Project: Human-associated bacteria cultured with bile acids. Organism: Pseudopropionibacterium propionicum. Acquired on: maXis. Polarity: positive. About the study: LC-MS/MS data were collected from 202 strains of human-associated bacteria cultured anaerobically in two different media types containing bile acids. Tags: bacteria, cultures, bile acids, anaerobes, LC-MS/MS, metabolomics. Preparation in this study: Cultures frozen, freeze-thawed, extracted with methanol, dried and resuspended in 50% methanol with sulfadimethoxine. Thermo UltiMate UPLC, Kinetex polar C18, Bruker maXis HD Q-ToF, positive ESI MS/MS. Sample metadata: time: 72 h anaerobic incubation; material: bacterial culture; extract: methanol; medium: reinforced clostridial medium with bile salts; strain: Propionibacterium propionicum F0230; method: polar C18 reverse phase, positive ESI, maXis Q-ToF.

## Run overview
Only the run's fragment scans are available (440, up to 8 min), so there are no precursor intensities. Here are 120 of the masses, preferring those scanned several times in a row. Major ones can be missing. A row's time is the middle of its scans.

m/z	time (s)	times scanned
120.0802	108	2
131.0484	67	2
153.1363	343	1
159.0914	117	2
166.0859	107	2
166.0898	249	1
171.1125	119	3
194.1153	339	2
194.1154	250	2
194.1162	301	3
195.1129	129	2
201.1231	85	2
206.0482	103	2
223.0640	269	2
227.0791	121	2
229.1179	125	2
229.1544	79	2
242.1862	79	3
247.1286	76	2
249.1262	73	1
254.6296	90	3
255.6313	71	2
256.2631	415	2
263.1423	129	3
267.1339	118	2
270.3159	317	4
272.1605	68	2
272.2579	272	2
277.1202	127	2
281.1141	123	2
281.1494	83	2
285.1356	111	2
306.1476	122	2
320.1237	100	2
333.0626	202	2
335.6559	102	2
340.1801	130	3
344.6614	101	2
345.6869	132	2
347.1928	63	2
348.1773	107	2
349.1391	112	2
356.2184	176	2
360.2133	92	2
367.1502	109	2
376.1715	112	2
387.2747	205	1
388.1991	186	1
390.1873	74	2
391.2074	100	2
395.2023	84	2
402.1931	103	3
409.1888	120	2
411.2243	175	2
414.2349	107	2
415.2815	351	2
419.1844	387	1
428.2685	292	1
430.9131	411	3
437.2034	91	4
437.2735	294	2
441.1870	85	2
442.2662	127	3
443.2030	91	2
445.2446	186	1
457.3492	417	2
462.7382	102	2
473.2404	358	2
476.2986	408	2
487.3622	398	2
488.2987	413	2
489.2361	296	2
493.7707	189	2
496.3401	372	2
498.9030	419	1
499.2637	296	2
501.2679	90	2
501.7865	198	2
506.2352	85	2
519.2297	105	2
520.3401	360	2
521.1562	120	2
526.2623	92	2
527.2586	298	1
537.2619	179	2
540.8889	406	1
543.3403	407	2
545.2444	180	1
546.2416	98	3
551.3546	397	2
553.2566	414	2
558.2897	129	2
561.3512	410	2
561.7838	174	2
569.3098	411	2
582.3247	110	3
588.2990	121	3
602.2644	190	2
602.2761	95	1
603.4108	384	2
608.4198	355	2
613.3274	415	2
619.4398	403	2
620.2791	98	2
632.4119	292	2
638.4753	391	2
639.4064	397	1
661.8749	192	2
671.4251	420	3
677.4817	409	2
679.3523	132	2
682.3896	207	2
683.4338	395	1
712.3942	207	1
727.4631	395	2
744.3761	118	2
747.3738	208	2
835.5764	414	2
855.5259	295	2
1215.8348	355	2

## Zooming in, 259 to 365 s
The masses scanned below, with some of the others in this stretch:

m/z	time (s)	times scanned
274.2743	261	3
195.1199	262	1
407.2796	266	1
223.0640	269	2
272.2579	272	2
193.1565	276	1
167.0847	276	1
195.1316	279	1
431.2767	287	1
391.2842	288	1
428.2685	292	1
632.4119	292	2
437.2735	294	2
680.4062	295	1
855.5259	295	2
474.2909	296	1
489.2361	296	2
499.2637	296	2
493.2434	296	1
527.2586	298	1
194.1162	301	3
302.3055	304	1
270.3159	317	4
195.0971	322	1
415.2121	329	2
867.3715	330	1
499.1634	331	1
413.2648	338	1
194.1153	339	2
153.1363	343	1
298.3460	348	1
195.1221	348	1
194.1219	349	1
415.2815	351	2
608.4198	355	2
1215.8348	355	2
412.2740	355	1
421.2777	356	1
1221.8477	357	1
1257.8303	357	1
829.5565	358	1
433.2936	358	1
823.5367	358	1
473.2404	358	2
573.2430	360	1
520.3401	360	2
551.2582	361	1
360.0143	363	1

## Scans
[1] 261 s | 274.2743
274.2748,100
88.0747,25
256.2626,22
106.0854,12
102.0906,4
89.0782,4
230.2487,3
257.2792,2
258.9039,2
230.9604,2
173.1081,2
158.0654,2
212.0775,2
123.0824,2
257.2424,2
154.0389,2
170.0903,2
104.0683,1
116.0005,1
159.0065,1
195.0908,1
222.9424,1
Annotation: [M+H]+ of C16H35NO2; a weak lead is Lauryldiethanolamine, CCCCCCCCCCCCN(CCO)CCO or something close to it. (p = 0.58). Class: Organonitrogen compounds.
Peak formulas, by exact mass:
  m/z 88.0747 C4H10NO+
  m/z 102.0906 C5H12NO+
  m/z 106.0854 C4H12NO2+
  m/z 230.2487 C14H32NO+
  m/z 256.2626 C16H34NO+
  m/z 274.2748 C16H36NO2+ (precursor)

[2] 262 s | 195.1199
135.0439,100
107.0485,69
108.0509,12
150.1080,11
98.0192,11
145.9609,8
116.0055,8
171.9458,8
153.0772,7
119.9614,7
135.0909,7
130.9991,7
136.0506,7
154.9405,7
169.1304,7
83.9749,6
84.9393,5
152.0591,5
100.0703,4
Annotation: Tentative composition C11H16NO2+. The selected precursor is its M+1 isotope peak. (p = 0.67)

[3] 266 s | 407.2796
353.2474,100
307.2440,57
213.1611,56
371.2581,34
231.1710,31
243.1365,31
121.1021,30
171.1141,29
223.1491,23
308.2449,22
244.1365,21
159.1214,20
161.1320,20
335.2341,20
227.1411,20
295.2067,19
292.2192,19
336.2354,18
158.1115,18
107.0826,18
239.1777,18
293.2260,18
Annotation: Composition C24H39O5+; not identified further. Some main peaks are unassigned, so the spectrum may be mixed.

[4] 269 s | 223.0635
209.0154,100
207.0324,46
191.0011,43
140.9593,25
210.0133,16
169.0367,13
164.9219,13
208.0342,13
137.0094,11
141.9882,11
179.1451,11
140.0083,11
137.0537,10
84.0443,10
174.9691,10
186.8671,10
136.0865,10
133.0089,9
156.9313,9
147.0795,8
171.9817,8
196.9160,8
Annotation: Tentative composition C9H19S3+. A better scan would help confirm this. Some main peaks are unassigned, so the spectrum may be mixed.

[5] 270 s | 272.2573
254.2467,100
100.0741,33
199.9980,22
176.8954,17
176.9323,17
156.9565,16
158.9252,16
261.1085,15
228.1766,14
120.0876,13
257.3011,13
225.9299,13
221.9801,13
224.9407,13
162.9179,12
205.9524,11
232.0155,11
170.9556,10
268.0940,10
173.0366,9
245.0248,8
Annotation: Composition C16H34NO2+; not identified further. A better scan would help confirm this. Some main peaks are unassigned, so the spectrum may be mixed.

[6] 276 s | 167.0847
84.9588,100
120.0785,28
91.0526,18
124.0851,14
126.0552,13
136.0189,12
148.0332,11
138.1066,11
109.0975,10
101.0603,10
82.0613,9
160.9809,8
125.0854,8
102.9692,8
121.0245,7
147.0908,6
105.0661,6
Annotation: Unknown.

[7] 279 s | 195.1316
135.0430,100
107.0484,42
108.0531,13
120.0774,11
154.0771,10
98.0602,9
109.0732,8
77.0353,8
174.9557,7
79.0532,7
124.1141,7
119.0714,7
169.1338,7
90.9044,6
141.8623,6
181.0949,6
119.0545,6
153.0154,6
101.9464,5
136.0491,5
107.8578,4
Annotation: No annotation.

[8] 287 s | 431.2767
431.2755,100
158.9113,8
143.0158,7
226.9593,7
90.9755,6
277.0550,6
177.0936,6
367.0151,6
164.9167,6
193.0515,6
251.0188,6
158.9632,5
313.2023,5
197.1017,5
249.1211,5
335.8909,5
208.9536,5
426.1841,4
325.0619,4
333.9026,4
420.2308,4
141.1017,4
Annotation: Composition C24H40NaO5+; not identified further. A better scan would help confirm this.

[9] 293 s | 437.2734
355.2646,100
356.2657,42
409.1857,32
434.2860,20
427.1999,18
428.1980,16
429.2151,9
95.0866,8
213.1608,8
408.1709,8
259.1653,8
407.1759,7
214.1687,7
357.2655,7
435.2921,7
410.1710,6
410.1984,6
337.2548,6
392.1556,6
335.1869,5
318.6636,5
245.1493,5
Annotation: Tentative composition C25H41O4S+. A better scan would help confirm this. Some main peaks are unassigned, so the spectrum may be mixed.

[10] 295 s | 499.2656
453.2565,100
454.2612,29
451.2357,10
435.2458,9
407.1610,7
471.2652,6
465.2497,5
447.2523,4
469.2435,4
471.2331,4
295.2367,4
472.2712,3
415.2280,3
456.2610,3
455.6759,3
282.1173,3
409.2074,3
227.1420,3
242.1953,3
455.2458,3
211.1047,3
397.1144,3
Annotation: Tentative composition C27H40NaO7+. A better scan would help confirm this.

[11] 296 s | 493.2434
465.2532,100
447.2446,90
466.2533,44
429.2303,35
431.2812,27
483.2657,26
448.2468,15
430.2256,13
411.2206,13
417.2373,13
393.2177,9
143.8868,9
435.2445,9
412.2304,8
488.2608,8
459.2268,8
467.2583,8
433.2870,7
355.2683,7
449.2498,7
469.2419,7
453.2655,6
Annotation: Tentative composition C27H33N4O5+. A better scan would help confirm this.

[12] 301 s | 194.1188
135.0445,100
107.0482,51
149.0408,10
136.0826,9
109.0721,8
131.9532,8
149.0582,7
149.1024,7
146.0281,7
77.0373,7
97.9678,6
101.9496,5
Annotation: Composition C11H16NO2+; not identified further. A better scan would help confirm this. (p = 0.95).
Peak formulas, by exact mass:
  m/z 107.0482 C7H7O+
  m/z 135.0445 C8H7O2+

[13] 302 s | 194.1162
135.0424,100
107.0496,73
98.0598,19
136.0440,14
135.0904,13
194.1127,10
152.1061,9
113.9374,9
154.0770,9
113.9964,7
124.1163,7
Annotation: Tentative composition C11H16NO2+. A better scan would help confirm this. Some main peaks are unassigned, so the spectrum may be mixed.

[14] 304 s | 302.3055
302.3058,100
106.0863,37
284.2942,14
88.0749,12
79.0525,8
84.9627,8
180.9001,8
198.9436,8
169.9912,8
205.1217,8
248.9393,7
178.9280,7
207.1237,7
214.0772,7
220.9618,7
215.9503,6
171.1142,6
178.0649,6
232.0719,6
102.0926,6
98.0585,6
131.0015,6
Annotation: Composition C18H40NO2+; not identified further.

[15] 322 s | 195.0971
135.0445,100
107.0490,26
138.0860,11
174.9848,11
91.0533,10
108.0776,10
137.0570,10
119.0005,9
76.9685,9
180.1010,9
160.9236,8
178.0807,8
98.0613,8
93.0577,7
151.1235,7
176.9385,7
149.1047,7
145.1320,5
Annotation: Unknown.

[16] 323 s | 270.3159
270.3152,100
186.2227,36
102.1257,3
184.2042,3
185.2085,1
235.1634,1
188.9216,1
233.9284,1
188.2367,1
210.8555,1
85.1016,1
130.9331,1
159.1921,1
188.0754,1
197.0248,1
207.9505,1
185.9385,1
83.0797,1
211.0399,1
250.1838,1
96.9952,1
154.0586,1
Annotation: Composition C18H40N+; not identified further. A better scan would help confirm this. (p = 0.96).
Peak formulas, by exact mass:
  m/z 186.2227 C12H28N+
  m/z 270.3152 C18H40N+ (precursor)

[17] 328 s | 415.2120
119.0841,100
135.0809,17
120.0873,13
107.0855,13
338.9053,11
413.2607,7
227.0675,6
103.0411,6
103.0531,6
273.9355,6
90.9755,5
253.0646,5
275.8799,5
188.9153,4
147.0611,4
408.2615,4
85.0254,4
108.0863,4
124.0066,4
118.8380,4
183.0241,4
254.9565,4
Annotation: Composition C24H31O6+; not identified further. A better scan would help confirm this.

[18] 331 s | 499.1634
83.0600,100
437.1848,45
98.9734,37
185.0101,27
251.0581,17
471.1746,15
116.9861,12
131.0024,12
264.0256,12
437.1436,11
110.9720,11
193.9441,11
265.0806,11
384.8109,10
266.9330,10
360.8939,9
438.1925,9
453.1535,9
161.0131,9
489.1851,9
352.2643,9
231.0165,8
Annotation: Tentative composition C26H28ClN2O6+. (p = 0.57).
Peak formulas, by exact mass:
  m/z 83.0600 C4H7N2+
  m/z 185.0101 C7H6ClN2O2+
  m/z 231.0165 C8H8ClN2O4+
  m/z 251.0581 C12H12ClN2O2+
  m/z 264.0256 C9H11ClNO6+
  m/z 265.0806 C12H13N2O5+
  m/z 437.1848 C25H27NO6+•
  m/z 438.1925 C25H28NO6+

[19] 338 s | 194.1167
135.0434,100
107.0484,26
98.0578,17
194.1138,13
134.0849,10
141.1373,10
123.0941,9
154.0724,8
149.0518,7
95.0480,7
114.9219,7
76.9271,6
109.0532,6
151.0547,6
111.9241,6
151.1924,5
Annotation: Composition C11H16NO2+; not identified further. A better scan would help confirm this. (p = 0.97).
Peak formulas, by exact mass:
  m/z 107.0484 C7H7O+
  m/z 135.0434 C8H7O2+

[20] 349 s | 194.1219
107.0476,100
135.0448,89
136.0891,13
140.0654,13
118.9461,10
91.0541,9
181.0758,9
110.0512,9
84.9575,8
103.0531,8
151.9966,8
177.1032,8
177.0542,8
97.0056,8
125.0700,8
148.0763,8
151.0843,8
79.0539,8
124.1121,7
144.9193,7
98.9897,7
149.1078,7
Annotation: Not annotated.

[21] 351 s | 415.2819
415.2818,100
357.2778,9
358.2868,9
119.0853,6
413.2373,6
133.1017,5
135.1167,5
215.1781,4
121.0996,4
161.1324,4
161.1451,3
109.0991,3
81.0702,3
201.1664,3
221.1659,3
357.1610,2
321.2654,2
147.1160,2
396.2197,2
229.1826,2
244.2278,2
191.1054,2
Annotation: Likely formula C24H40O4 ([M+Na]+, ion C24H40NaO4+). (p = 0.89). Class: Steroids and steroid derivatives.
Peak formulas, by exact mass:
  m/z 81.0702 C6H9+
  m/z 119.0853 C9H11+
  m/z 133.1017 C10H13+
  m/z 135.1167 C10H15+
  m/z 147.1160 C11H15+
  m/z 161.1324 C12H17+
  m/z 358.2868 C24H38O2+•
  m/z 415.2818 C24H40NaO4+ (precursor)
Ranked candidates for C24H40O4 [M+Na]+:
  Hyodeoxycholic acid, CC(CCC(=O)O)C1CCC2C3CC(O)C4CC(O)CCC4(C)C3CCC12C: 0.26
  ChenoDeoxyCholic acid, CC(CCC(=O)O)C1CCC2C3C(O)CC4CC(O)CCC4(C)C3CCC12C: 0.06
  CC(CCC(=O)O)C1CCC2C1C(C)CC1C2C(O)CC2CC(O)CCC21C: 0.05
  Deoxycholic acid, CC(CCC(=O)O)C1CCC2C3CCC4CC(O)CCC4(C)C3CC(O)C12C: 0.05
  none of these: 0.58

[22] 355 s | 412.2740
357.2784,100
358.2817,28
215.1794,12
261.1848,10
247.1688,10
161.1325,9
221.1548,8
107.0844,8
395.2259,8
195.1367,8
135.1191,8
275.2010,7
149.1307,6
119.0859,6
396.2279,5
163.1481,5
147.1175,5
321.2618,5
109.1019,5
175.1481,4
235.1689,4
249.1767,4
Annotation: By mass alone: 163.1481 C12H19+, 161.1325 C12H17+, 119.0859 C9H11+.

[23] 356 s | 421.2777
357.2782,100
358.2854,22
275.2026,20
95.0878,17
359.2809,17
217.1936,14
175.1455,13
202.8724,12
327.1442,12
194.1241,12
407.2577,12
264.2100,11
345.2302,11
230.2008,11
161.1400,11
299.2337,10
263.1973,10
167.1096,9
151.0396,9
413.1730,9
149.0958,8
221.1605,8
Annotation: By mass alone: 161.1400 C6H17N4O+.

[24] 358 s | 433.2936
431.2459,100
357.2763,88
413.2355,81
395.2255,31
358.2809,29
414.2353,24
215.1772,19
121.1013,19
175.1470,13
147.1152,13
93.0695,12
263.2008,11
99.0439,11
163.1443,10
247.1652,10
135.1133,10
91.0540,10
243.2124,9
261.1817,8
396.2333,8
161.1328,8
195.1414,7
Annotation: Tentative composition C24H42NaO5+. This ion alone may not settle the call.

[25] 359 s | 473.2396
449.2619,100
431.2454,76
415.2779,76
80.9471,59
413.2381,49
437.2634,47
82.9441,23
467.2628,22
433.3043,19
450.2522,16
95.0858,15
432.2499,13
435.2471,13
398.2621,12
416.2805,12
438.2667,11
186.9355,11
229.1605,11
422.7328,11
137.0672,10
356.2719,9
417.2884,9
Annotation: Losses from the precursor: HCl to 437.2634. By mass alone: 95.0858 C7H11+.

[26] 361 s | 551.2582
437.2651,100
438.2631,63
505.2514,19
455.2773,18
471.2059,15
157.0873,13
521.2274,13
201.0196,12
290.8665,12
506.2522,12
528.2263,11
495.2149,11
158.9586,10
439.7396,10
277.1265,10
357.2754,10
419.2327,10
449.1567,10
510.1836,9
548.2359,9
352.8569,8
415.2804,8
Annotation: Tentative composition C30H40NaO8+. A better scan would help confirm this. (p = 0.72).
Peak formulas, by exact mass:
  m/z 437.2651 C26H38NaO4+
  m/z 438.2631 C24H38O7+•
  m/z 449.1567 C24H26NaO7+

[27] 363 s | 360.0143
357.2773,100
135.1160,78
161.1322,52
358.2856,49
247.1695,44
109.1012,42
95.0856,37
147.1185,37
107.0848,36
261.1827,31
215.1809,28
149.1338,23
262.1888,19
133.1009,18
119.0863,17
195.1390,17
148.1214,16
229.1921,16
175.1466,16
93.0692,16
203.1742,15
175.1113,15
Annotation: By mass alone: 135.1160 C10H15+, 133.1009 C10H13+, 119.0863 C9H11+, 109.1012 C8H13+, 107.0848 C8H11+, 95.0856 C7H11+, 93.0692 C7H9+.

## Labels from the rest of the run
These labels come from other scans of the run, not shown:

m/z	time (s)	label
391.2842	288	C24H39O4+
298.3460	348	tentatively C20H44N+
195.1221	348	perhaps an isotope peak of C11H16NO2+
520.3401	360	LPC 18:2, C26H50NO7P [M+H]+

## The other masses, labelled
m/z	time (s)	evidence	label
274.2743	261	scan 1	tentatively Lauryldiethanolamine or an isomer, C16H35NO2 [M+H]+, usually a lab contaminant
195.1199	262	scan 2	perhaps an isotope peak of C11H16NO2+
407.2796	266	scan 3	probably C24H39O5+ (the spectrum may be mixed)
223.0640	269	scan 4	tentatively C9H19S3+ (the spectrum may be mixed)
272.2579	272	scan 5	probably C16H34NO2+ (the spectrum may be mixed)
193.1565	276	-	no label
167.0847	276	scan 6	no label
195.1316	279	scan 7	no label
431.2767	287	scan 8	probably C24H40NaO5+
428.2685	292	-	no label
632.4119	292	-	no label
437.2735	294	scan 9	tentatively C25H41O4S+ (the spectrum may be mixed)
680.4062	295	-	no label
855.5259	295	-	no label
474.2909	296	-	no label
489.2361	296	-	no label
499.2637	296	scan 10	tentatively C27H40NaO7+
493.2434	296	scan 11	tentatively C27H33N4O5+
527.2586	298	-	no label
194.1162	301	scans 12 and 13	probably C11H16NO2+
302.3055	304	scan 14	probably C18H40NO2+
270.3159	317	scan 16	probably C18H40N+
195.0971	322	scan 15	no label
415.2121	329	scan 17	probably C24H31O6+
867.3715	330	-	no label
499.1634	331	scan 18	tentatively C26H28ClN2O6+
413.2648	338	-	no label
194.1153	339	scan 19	probably C11H16NO2+
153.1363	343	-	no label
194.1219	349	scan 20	no label
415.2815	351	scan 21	probably C24H40O4 [M+Na]+
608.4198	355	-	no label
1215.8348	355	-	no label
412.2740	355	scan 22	no label
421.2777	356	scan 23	no label
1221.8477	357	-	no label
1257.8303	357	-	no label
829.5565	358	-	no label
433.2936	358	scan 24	tentatively C24H42NaO5+
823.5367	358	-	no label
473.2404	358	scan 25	no label
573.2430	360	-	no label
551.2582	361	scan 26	tentatively C30H40NaO8+
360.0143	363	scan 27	no label